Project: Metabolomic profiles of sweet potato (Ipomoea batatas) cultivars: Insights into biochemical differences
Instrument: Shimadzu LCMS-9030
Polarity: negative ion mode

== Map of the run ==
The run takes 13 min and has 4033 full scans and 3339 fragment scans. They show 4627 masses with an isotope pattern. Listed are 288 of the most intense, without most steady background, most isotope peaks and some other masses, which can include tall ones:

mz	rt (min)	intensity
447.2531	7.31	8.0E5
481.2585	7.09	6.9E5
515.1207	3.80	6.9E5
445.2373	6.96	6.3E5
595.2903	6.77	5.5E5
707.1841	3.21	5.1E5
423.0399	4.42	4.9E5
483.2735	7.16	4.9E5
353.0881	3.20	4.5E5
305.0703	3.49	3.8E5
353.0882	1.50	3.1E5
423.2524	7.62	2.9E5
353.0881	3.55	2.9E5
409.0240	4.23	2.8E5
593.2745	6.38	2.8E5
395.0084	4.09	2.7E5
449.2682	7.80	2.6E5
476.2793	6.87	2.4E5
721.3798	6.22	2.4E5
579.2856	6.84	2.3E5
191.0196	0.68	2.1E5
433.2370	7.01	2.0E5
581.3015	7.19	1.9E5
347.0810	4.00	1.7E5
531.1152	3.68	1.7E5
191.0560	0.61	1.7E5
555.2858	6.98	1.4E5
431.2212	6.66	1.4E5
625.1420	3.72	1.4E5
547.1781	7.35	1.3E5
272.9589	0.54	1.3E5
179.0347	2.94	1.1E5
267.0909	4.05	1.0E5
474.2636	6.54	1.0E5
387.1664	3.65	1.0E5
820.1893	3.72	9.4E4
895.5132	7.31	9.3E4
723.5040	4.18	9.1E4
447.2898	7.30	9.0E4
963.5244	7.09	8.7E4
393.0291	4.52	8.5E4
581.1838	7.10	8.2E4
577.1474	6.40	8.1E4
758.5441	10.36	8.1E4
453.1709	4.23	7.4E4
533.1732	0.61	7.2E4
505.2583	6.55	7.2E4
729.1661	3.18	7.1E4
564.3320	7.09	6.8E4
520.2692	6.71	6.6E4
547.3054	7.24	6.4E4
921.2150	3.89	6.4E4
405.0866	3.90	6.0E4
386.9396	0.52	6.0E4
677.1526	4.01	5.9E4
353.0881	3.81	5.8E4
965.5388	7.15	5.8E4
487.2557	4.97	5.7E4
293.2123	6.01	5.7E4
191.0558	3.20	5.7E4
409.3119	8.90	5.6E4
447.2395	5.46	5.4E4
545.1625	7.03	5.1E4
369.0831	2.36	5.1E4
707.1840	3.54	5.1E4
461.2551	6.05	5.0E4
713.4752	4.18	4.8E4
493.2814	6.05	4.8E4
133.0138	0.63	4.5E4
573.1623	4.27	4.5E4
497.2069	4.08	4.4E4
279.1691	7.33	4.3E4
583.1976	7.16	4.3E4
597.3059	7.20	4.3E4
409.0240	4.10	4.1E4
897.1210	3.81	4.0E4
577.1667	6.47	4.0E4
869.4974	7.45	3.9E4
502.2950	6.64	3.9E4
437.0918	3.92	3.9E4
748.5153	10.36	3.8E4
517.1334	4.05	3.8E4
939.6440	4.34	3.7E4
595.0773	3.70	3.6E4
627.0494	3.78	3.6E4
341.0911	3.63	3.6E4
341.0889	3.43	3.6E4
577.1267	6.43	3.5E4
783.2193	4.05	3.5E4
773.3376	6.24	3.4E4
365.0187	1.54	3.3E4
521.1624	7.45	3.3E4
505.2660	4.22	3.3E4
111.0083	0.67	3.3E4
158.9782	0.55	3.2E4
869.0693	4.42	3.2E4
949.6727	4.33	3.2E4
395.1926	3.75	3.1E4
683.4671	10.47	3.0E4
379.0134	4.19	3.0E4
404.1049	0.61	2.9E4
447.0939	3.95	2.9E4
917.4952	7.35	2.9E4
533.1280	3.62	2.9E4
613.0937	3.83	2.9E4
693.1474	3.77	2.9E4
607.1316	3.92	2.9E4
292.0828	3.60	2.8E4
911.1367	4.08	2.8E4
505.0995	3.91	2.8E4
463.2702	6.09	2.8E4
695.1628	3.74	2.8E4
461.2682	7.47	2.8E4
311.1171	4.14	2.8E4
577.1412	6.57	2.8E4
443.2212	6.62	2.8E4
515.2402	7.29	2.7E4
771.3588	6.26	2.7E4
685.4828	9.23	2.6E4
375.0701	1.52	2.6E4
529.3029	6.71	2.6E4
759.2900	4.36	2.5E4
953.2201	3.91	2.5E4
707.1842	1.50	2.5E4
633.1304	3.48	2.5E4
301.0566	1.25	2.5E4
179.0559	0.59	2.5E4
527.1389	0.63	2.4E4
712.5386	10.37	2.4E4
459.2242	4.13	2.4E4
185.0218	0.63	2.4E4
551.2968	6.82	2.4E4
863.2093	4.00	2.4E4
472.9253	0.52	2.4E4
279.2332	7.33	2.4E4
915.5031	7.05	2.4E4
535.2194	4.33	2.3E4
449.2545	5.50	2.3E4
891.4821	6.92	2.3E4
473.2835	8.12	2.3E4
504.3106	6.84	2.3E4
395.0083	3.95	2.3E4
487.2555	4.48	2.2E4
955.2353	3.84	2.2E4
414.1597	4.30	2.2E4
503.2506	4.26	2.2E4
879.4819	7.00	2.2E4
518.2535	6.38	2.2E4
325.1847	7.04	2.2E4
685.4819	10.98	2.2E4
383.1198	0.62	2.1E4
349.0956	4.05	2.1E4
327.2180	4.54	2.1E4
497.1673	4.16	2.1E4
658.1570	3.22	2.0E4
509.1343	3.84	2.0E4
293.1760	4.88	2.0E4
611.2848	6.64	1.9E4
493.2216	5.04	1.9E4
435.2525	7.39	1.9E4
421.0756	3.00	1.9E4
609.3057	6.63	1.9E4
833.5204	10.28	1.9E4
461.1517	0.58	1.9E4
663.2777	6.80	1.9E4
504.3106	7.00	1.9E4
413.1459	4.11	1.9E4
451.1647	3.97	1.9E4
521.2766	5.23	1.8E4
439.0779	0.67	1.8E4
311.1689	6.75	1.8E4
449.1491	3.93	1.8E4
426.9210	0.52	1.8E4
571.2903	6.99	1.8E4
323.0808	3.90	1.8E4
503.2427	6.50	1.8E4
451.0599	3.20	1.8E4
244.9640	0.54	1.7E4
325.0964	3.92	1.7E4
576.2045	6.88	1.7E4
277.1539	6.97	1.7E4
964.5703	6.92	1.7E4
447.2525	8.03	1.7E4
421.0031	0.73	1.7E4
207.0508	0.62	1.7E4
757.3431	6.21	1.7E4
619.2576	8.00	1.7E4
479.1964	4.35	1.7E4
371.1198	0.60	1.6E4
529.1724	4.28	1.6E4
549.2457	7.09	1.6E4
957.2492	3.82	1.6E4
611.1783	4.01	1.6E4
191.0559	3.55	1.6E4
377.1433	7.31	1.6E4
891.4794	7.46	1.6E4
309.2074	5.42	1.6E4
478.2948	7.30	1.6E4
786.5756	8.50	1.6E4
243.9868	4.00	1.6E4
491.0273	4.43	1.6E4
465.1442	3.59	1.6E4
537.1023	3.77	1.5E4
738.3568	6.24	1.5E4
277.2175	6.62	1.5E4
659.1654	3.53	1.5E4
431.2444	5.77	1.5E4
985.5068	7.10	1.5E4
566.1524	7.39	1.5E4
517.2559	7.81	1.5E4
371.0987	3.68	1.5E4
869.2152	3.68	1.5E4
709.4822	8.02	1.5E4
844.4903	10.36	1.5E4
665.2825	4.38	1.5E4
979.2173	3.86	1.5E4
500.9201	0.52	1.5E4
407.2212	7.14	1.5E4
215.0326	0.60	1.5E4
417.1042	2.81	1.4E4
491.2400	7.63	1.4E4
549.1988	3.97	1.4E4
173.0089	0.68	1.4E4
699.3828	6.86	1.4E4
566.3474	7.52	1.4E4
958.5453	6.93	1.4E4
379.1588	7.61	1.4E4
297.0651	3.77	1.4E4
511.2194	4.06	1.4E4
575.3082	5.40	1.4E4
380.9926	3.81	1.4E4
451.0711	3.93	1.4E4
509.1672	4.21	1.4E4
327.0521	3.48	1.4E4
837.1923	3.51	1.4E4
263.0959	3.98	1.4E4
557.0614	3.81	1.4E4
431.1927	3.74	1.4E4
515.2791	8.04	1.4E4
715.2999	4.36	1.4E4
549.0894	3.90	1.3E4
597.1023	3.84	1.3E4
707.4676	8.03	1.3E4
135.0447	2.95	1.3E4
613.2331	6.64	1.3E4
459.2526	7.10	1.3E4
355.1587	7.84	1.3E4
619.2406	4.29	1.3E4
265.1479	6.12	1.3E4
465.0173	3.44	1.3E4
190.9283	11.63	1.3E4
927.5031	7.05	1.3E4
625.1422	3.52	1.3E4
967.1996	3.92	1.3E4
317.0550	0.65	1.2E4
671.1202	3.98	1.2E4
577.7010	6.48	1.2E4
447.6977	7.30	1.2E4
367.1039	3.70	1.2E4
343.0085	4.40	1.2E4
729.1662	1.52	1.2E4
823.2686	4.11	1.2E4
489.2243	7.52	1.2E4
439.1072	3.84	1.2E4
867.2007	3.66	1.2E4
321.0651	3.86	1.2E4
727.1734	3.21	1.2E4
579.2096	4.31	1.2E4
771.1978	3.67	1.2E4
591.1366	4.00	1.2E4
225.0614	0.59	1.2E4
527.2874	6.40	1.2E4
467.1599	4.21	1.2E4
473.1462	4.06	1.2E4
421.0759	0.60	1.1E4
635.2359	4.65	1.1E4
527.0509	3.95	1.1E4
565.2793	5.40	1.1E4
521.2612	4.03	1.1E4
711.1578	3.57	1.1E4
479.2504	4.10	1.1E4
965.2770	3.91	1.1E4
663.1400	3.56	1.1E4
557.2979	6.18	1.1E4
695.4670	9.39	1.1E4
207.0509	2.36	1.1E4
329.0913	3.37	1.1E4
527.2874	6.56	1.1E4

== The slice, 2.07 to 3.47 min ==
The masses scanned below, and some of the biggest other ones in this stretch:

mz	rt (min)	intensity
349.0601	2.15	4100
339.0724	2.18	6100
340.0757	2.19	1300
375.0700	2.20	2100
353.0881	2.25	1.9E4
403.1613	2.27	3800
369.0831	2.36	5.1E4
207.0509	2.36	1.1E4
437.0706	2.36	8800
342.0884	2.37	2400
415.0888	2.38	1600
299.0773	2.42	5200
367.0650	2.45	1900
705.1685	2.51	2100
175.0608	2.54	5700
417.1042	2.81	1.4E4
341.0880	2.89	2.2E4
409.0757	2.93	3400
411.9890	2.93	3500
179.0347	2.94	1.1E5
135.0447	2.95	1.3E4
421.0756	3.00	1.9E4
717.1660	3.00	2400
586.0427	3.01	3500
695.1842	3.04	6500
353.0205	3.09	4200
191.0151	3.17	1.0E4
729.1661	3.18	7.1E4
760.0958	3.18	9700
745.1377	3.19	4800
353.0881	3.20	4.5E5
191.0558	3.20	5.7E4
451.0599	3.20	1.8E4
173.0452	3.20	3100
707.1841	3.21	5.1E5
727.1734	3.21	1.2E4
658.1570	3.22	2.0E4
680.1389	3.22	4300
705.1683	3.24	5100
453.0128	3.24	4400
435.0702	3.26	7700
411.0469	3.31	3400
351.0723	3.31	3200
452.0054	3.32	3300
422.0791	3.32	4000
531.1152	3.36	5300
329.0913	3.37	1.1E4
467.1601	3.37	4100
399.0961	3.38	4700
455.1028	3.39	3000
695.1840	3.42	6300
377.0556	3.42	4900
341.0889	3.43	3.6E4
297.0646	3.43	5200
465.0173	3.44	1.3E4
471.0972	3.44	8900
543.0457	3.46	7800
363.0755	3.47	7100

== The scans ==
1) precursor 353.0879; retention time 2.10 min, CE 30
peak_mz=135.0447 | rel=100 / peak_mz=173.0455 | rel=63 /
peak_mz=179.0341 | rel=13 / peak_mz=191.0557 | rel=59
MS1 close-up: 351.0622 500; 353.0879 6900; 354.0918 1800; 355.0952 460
Likely Chlorogenic Acid, O=C(C=Cc1ccc(O)c(O)c1)OC1CC(O)(C(=O)O)CC(O)C1O (C16H18O9, [M-H]-). Estimated probability 0.84.
Structure candidates for C16H18O9 [M-H]-, most likely first: 0.84 Chlorogenic Acid, O=C(C=Cc1ccc(O)c(O)c1)OC1CC(O)(C(=O)O)CC(O)C1O; 0.04 Cryptochlorogenic acid, O=C(C=Cc1ccc(O)c(O)c1)OC1C(O)CC(O)(C(=O)O)CC1O; 0.12 other
Fragment ions: 135.0447 C8H7O2-; 173.0455 C7H9O5- (C9H8O4 lost); 179.0341 C9H7O4- caffeate; 191.0557 C7H11O6- quinate

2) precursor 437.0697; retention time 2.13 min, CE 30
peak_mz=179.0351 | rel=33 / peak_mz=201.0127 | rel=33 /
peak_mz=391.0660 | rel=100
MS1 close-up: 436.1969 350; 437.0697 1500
Best ion formula, uncertain: C17H18NaO12-. Another ion of the same compound would help confirm this. Estimated probability 0.76.
Fragment ions: 179.0351 C9H7O4-; 391.0660 C16H16NaO10- (CH2O2 lost)

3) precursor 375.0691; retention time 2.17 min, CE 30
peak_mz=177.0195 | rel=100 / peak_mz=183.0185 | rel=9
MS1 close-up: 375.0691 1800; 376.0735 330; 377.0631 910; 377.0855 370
Tentatively Cryptochlorogenic acid, O=C(C=Cc1ccc(O)c(O)c1)OC1C(O)CC(O)(C(=O)O)CC1O (C16H18O9, [M+Na-2H]-). Estimated probability 0.51. Class: Organooxygen compounds. Another ion of the same compound would help confirm this.
Fragment ions: 177.0195 C9H5O4- (C7H11NaO5 lost)

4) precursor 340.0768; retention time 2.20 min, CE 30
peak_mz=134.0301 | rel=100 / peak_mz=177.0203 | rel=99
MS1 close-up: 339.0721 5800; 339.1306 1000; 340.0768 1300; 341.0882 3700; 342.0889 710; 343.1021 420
Best ion formula, uncertain: C15H15O9-. The selected precursor is its M+1 isotope peak.

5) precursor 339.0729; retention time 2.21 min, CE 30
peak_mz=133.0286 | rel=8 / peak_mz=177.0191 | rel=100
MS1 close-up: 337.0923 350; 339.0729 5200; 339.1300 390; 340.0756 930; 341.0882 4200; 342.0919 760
Tentatively Esculin, O=c1ccc2cc(OC3OC(CO)C(O)C(O)C3O)c(O)cc2o1 or a related isomer (C15H16O9, [M-H]-). Estimated probability 0.52. Class: Coumarins and derivatives.
Fragment ions: 133.0286 C8H5O2-; 177.0191 C9H5O4- (C6H10O5 lost)

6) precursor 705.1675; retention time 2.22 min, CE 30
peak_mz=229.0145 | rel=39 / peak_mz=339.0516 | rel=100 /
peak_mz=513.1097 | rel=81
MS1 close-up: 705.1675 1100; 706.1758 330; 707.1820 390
Best ion formula, uncertain: C32H33O18-. Another ion of the same compound would help confirm this. Estimated probability 0.73.
Fragment ions: 339.0516 C18H11O7-; 513.1097 C18H25O17- (C14H8O lost)

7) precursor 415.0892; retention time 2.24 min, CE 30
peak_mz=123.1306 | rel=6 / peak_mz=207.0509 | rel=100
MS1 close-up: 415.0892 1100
The ion is C17H19O12-. Another ion of the same compound would help confirm this. Estimated probability 0.98.
Fragment ions: 207.0509 C7H11O7-

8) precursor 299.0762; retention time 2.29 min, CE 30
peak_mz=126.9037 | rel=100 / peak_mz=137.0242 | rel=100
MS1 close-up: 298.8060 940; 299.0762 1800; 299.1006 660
Best ion formula, uncertain: C13H15O8-. A better scan would help confirm this. Much of the strong signal is not assigned to this ion.

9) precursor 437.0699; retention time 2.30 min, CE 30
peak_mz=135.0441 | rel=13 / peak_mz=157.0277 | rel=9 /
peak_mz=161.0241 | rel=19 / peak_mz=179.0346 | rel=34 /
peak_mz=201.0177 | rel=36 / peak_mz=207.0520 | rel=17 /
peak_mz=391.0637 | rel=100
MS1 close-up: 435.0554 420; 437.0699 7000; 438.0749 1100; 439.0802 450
Comes out with scan 7, and the two masses fit one molecule, C16H18O10, as [M+HCOO]- there and [M-H+HCOONa]- here. The ion is then C17H18NaO12-.
Fragment ions: 157.0277 C8H6NaO2-; 161.0241 C9H5O3-; 179.0346 C9H7O4-; 201.0177 C9H6NaO4-; 391.0637 C16H16NaO10- (CH2O2 lost)

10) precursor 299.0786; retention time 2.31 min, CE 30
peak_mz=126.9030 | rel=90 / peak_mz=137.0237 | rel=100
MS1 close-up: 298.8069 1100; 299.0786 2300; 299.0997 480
Ion C13H15O8-, likely [M-H]- of C13H16O8; structure open. A better scan would help confirm this. Estimated probability 0.76.
Structure candidates for C13H16O8 [M-H]-, most likely first: 0.10 glucosyl salicylate, O=C(OC1OC(CO)C(O)C(O)C1O)c1ccccc1O; 0.03 O=C(O)c1cccc(OC2OC(CO)C(O)C(O)C2O)c1; 0.03 1-(4-Hydroxybenzoyl)glucose, O=C(OC1OC(CO)C(O)C(O)C1O)c1ccc(O)cc1; 0.84 other
Fragment ions: 137.0237 C7H5O3- (C6H10O5 lost)

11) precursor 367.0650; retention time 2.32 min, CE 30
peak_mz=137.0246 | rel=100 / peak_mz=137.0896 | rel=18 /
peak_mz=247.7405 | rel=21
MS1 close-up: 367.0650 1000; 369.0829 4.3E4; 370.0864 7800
Comes out with scan 10, and the two masses fit one molecule, C13H16O8, as [M-H]- there and [M-H+HCOONa]- here. So this ion is probably C14H16NaO10-.
Fragment ions: 137.0246 C7H5O3-

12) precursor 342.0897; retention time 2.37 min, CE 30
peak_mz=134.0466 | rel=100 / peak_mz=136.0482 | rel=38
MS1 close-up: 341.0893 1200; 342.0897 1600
[M+HCOO]- of C11H15N5O3S; probably 5'-methylthioadenosine, CSCC1OC(n2cnc3c(N)ncnc32)C(O)C1O or a near isomer. A better scan would help confirm this. Estimated probability 0.70.

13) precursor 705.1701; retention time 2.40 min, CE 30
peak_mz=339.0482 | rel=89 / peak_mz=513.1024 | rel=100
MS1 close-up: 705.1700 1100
Best ion formula, uncertain: C32H33O18-. A better scan would help confirm this. Estimated probability 0.69.
Structure candidates for C32H34O18 [M-H]-, most likely first: 0.25 O=C(OC1CC(O)(C(=O)O)CC(O)C1O)C1=Cc2cc(O)c(O)cc2C(c2ccc(O)c(O)c2)C1C(=O)OC1CC(O)(C(=O)O)CC(O)C1O; 0.75 other
Fragment ions: 513.1024 C25H21O12- (C7H12O6 lost)

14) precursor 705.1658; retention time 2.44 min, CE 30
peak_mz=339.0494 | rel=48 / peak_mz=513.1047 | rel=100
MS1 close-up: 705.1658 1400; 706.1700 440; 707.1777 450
Best ion formula, uncertain: C32H33O18-. A better scan would help confirm this. Estimated probability 0.69.
Structure candidates for C32H34O18 [M-H]-, most likely first: 0.25 O=C(OC1CC(O)(C(=O)O)CC(O)C1O)C1=Cc2cc(O)c(O)cc2C(c2ccc(O)c(O)c2)C1C(=O)OC1CC(O)(C(=O)O)CC(O)C1O; 0.75 other
Fragment ions: 513.1047 C25H21O12- (C7H12O6 lost)

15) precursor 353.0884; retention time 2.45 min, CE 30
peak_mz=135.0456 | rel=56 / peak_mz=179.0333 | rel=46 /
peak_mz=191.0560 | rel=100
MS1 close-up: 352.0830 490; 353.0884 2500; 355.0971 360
Likely Chlorogenic Acid, O=C(C=Cc1ccc(O)c(O)c1)OC1CC(O)(C(=O)O)CC(O)C1O (C16H18O9, [M-H]-). Estimated probability 0.86.
Structure candidates for C16H18O9 [M-H]-, most likely first: 0.86 Chlorogenic Acid, O=C(C=Cc1ccc(O)c(O)c1)OC1CC(O)(C(=O)O)CC(O)C1O; 0.04 Cryptochlorogenic acid, O=C(C=Cc1ccc(O)c(O)c1)OC1C(O)CC(O)(C(=O)O)CC1O; 0.10 other
Fragment ions: 135.0456 C8H7O2-; 191.0560 C7H11O6- quinate

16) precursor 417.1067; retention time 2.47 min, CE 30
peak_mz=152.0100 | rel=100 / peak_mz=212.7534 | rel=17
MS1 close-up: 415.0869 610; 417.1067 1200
Best ion formula, uncertain: C17H21O12-. A better scan would help confirm this.

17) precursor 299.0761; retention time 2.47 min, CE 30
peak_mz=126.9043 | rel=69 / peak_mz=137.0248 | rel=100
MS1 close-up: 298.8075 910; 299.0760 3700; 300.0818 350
Ion C13H15O8-, likely [M-H]- of C13H16O8; structure open. A better scan would help confirm this. Estimated probability 0.75.
Structure candidates for C13H16O8 [M-H]-, most likely first: 0.10 glucosyl salicylate, O=C(OC1OC(CO)C(O)C(O)C1O)c1ccccc1O; 0.03 O=C(O)c1cccc(OC2OC(CO)C(O)C(O)C2O)c1; 0.03 1-(4-Hydroxybenzoyl)glucose, O=C(OC1OC(CO)C(O)C(O)C1O)c1ccc(O)cc1; 0.84 other
Fragment ions: 137.0248 C7H5O3- (C6H10O5 lost)

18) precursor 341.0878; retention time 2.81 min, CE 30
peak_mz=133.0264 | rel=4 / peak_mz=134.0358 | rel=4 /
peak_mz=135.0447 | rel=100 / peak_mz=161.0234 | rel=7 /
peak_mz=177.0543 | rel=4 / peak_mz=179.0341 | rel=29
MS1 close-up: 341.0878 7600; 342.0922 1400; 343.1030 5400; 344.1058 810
Ion C15H17O9-, likely [M-H]- of C15H18O9; structure open. Estimated probability 0.98. Class: Organooxygen compounds.
Structure candidates for C15H18O9 [M-H]-, most likely first: 0.10 Glucocaffeic acid, O=C(O)C=Cc1ccc(OC2OC(CO)C(O)C(O)C2O)c(O)c1; 0.10 Caffeic acid hexoside, O=C(C=Cc1ccc(O)c(O)c1)OC1OC(CO)C(O)C(O)C1O; 0.06 Caffeic acid 3-glucoside, O=C(O)C=Cc1ccc(O)c(OC2OC(CO)C(O)C(O)C2O)c1; 0.74 other
Fragment ions: 135.0447 C8H7O2-; 161.0234 C9H5O3- (C6H12O6 lost); 179.0341 C9H7O4- (C6H10O5 lost)

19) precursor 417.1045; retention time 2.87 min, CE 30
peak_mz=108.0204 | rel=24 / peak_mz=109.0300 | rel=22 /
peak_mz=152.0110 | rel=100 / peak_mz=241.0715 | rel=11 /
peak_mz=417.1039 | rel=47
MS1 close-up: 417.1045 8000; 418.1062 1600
Tentatively O=C(O)c1cc(OC2OCC(O)C(O)C2OC2OCC(O)(CO)C2O)ccc1O or a related isomer (C17H22O12, [M-H]-). Estimated probability 0.52. Class: Organooxygen compounds.
Structure candidates for C17H22O12 [M-H]-, most likely first: 0.30 O=C(O)c1cc(OC2OCC(O)C(O)C2OC2OCC(O)(CO)C2O)ccc1O; 0.70 other
Fragment ions: 109.0300 C6H5O2-; 152.0110 C7H4O4-•; 241.0715 C11H13O6- (C6H8O6 lost); 417.1039 C17H21O12- precursor

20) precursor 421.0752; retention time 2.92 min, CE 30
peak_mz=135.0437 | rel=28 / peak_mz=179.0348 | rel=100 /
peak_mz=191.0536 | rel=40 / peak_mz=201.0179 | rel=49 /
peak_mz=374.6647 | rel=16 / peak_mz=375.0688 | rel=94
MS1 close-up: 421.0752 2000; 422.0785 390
Best ion formula, uncertain: C17H18NaO11-. Another ion of the same compound would help confirm this. Estimated probability 0.87.
Fragment ions: 179.0348 C9H7O4-; 191.0536 C5H12NaO6-; 375.0688 C16H16NaO9- (CH2O2 lost)

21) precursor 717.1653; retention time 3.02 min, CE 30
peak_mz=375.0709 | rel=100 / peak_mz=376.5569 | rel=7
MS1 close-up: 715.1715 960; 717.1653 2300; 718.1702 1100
Ion C31H34NaO18-, likely [M+Na-2H]- of C31H36O18; structure open. Another ion of the same compound would help confirm this. Estimated probability 0.72.

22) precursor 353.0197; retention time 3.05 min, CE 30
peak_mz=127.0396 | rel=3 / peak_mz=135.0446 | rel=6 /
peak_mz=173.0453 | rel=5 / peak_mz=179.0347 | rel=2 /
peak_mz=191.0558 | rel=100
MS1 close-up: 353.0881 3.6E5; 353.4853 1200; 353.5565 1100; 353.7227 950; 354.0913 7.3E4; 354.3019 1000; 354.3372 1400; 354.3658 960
Tentative formulas, best first: C11H15O9P2-, score 0.64. Top candidate: [M-H]- of C11H16O9P2. Assuming C11H15O9P2-: assigned product ions: 191.0558 C7H11O6-, 173.0453 C7H9O5-, 135.0446 C8H7O2-. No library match. The spectrum may be mixed.

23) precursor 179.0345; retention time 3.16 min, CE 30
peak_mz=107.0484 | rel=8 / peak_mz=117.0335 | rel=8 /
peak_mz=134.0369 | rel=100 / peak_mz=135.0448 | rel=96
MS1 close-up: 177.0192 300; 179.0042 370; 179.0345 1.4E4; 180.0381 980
Likely Caffeic acid, O=C(O)C=Cc1ccc(O)c(O)c1 (C9H8O4, [M-H]-). Estimated probability 0.73.
Structure candidates for C9H8O4 [M-H]-, most likely first: 0.73 Caffeic acid, O=C(O)C=Cc1ccc(O)c(O)c1; 0.27 other
Fragment ions: 134.0369 C8H6O2-•; 135.0448 C8H7O2- (CO2 lost)

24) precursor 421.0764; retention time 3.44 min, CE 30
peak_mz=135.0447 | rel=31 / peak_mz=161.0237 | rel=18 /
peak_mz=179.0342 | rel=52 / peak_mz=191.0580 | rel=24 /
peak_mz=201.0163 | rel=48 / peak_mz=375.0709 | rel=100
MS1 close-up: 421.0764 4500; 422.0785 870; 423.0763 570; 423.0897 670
The ion is C17H18NaO11-. Another ion of the same compound would help confirm this. Estimated probability 0.98.
Fragment ions: 135.0447 C8H7O2-; 161.0237 C9H5O3-; 179.0342 C9H7O4-; 201.0163 C9H6NaO4-; 375.0709 C16H16NaO9- (CH2O2 lost)

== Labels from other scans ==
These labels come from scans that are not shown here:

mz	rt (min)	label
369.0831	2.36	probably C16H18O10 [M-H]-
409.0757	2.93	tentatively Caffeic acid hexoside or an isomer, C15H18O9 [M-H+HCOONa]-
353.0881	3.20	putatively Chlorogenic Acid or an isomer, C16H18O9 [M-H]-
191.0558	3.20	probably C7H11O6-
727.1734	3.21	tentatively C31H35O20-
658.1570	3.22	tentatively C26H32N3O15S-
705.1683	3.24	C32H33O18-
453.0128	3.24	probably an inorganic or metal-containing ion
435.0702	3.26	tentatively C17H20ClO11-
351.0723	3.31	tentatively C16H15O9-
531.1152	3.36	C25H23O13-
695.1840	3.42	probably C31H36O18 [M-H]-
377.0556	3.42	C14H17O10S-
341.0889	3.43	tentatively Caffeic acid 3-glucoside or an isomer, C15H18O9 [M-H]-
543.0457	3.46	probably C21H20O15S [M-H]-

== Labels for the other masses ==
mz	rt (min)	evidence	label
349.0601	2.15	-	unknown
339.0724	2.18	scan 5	tentatively Esculin or an isomer, C15H16O9 [M-H]-
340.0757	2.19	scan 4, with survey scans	probably an isotope peak of 339.0724
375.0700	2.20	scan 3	tentatively Cryptochlorogenic acid, C16H18O9 [M+Na-2H]-
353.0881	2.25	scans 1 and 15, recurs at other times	likely Chlorogenic Acid, C16H18O9 [M-H]- (perhaps background, or a peak's tail)
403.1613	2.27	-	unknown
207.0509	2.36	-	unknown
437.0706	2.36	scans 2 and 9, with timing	probably [M-H+HCOONa]- of the molecule that gives 369.0831 (C16H18O10)
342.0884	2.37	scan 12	likely 5'-methylthioadenosine or an isomer, C11H15N5O3S [M+HCOO]-
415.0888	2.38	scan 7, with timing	probably [M+HCOO]- of the molecule that gives 369.0831 (C16H18O10)
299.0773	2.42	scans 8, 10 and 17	probably C13H16O8 [M-H]-
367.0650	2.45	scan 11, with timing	probably [M-H+HCOONa]- of the molecule that gives 299.0773 (C13H16O8)
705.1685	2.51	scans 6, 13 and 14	tentatively C32H33O18-
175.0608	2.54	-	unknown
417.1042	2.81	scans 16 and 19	tentatively O=C(O)c1cc(OC2OCC(O)C(O)C2OC2OCC(O)(CO)C2O)ccc1O or an isomer, C17H22O12 [M-H]-
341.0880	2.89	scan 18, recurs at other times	probably C15H18O9 [M-H]- (perhaps background, or a peak's tail)
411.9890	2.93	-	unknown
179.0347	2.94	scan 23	likely Caffeic acid, C9H8O4 [M-H]-
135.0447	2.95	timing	probably an in-source fragment of the molecule that gives 179.0347 (likely Caffeic acid)
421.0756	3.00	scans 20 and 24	tentatively C17H18NaO11-
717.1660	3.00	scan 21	probably C31H36O18 [M+Na-2H]-
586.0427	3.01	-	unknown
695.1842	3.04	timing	probably [M-H]- of the molecule that gives 717.1660 (C31H36O18)
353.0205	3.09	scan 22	unknown
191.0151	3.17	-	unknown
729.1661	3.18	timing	probably [2M+Na-2H]- of the molecule that gives 353.0881 (putatively Chlorogenic Acid or an isomer)
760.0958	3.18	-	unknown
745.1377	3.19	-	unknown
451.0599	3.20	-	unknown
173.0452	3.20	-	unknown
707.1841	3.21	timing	probably [2M-H]- of the molecule that gives 353.0881 (putatively Chlorogenic Acid or an isomer)
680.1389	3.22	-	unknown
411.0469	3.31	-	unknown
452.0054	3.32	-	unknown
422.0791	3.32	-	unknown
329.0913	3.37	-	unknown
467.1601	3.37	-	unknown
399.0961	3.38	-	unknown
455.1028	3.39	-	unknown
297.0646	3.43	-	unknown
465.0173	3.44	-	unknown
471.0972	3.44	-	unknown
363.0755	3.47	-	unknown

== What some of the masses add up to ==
- At 2.36 min, 3 masses probably come from one molecule, C16H18O10: 369.0831 [M-H]-, 415.0888 [M+HCOO]- and 437.0706 [M-H+HCOONa]-.
- At 2.42 min, 2 masses probably come from one molecule, C13H16O8: 299.0773 [M-H]- and 367.0650 [M-H+HCOONa]-.
- At 2.94 min, 2 masses probably come from one molecule, likely Caffeic acid (C9H8O4): 179.0347 [M-H]- and 135.0447 fragment.
- At 3.00 min, 2 masses probably come from one molecule, C31H36O18: 717.1660 [M+Na-2H]- and 695.1842 [M-H]-.
- At 3.20 min, 3 masses probably come from one molecule, putatively Chlorogenic Acid or an isomer (C16H18O9): 353.0881 [M-H]-, 707.1841 [2M-H]- and 729.1661 [2M+Na-2H]-.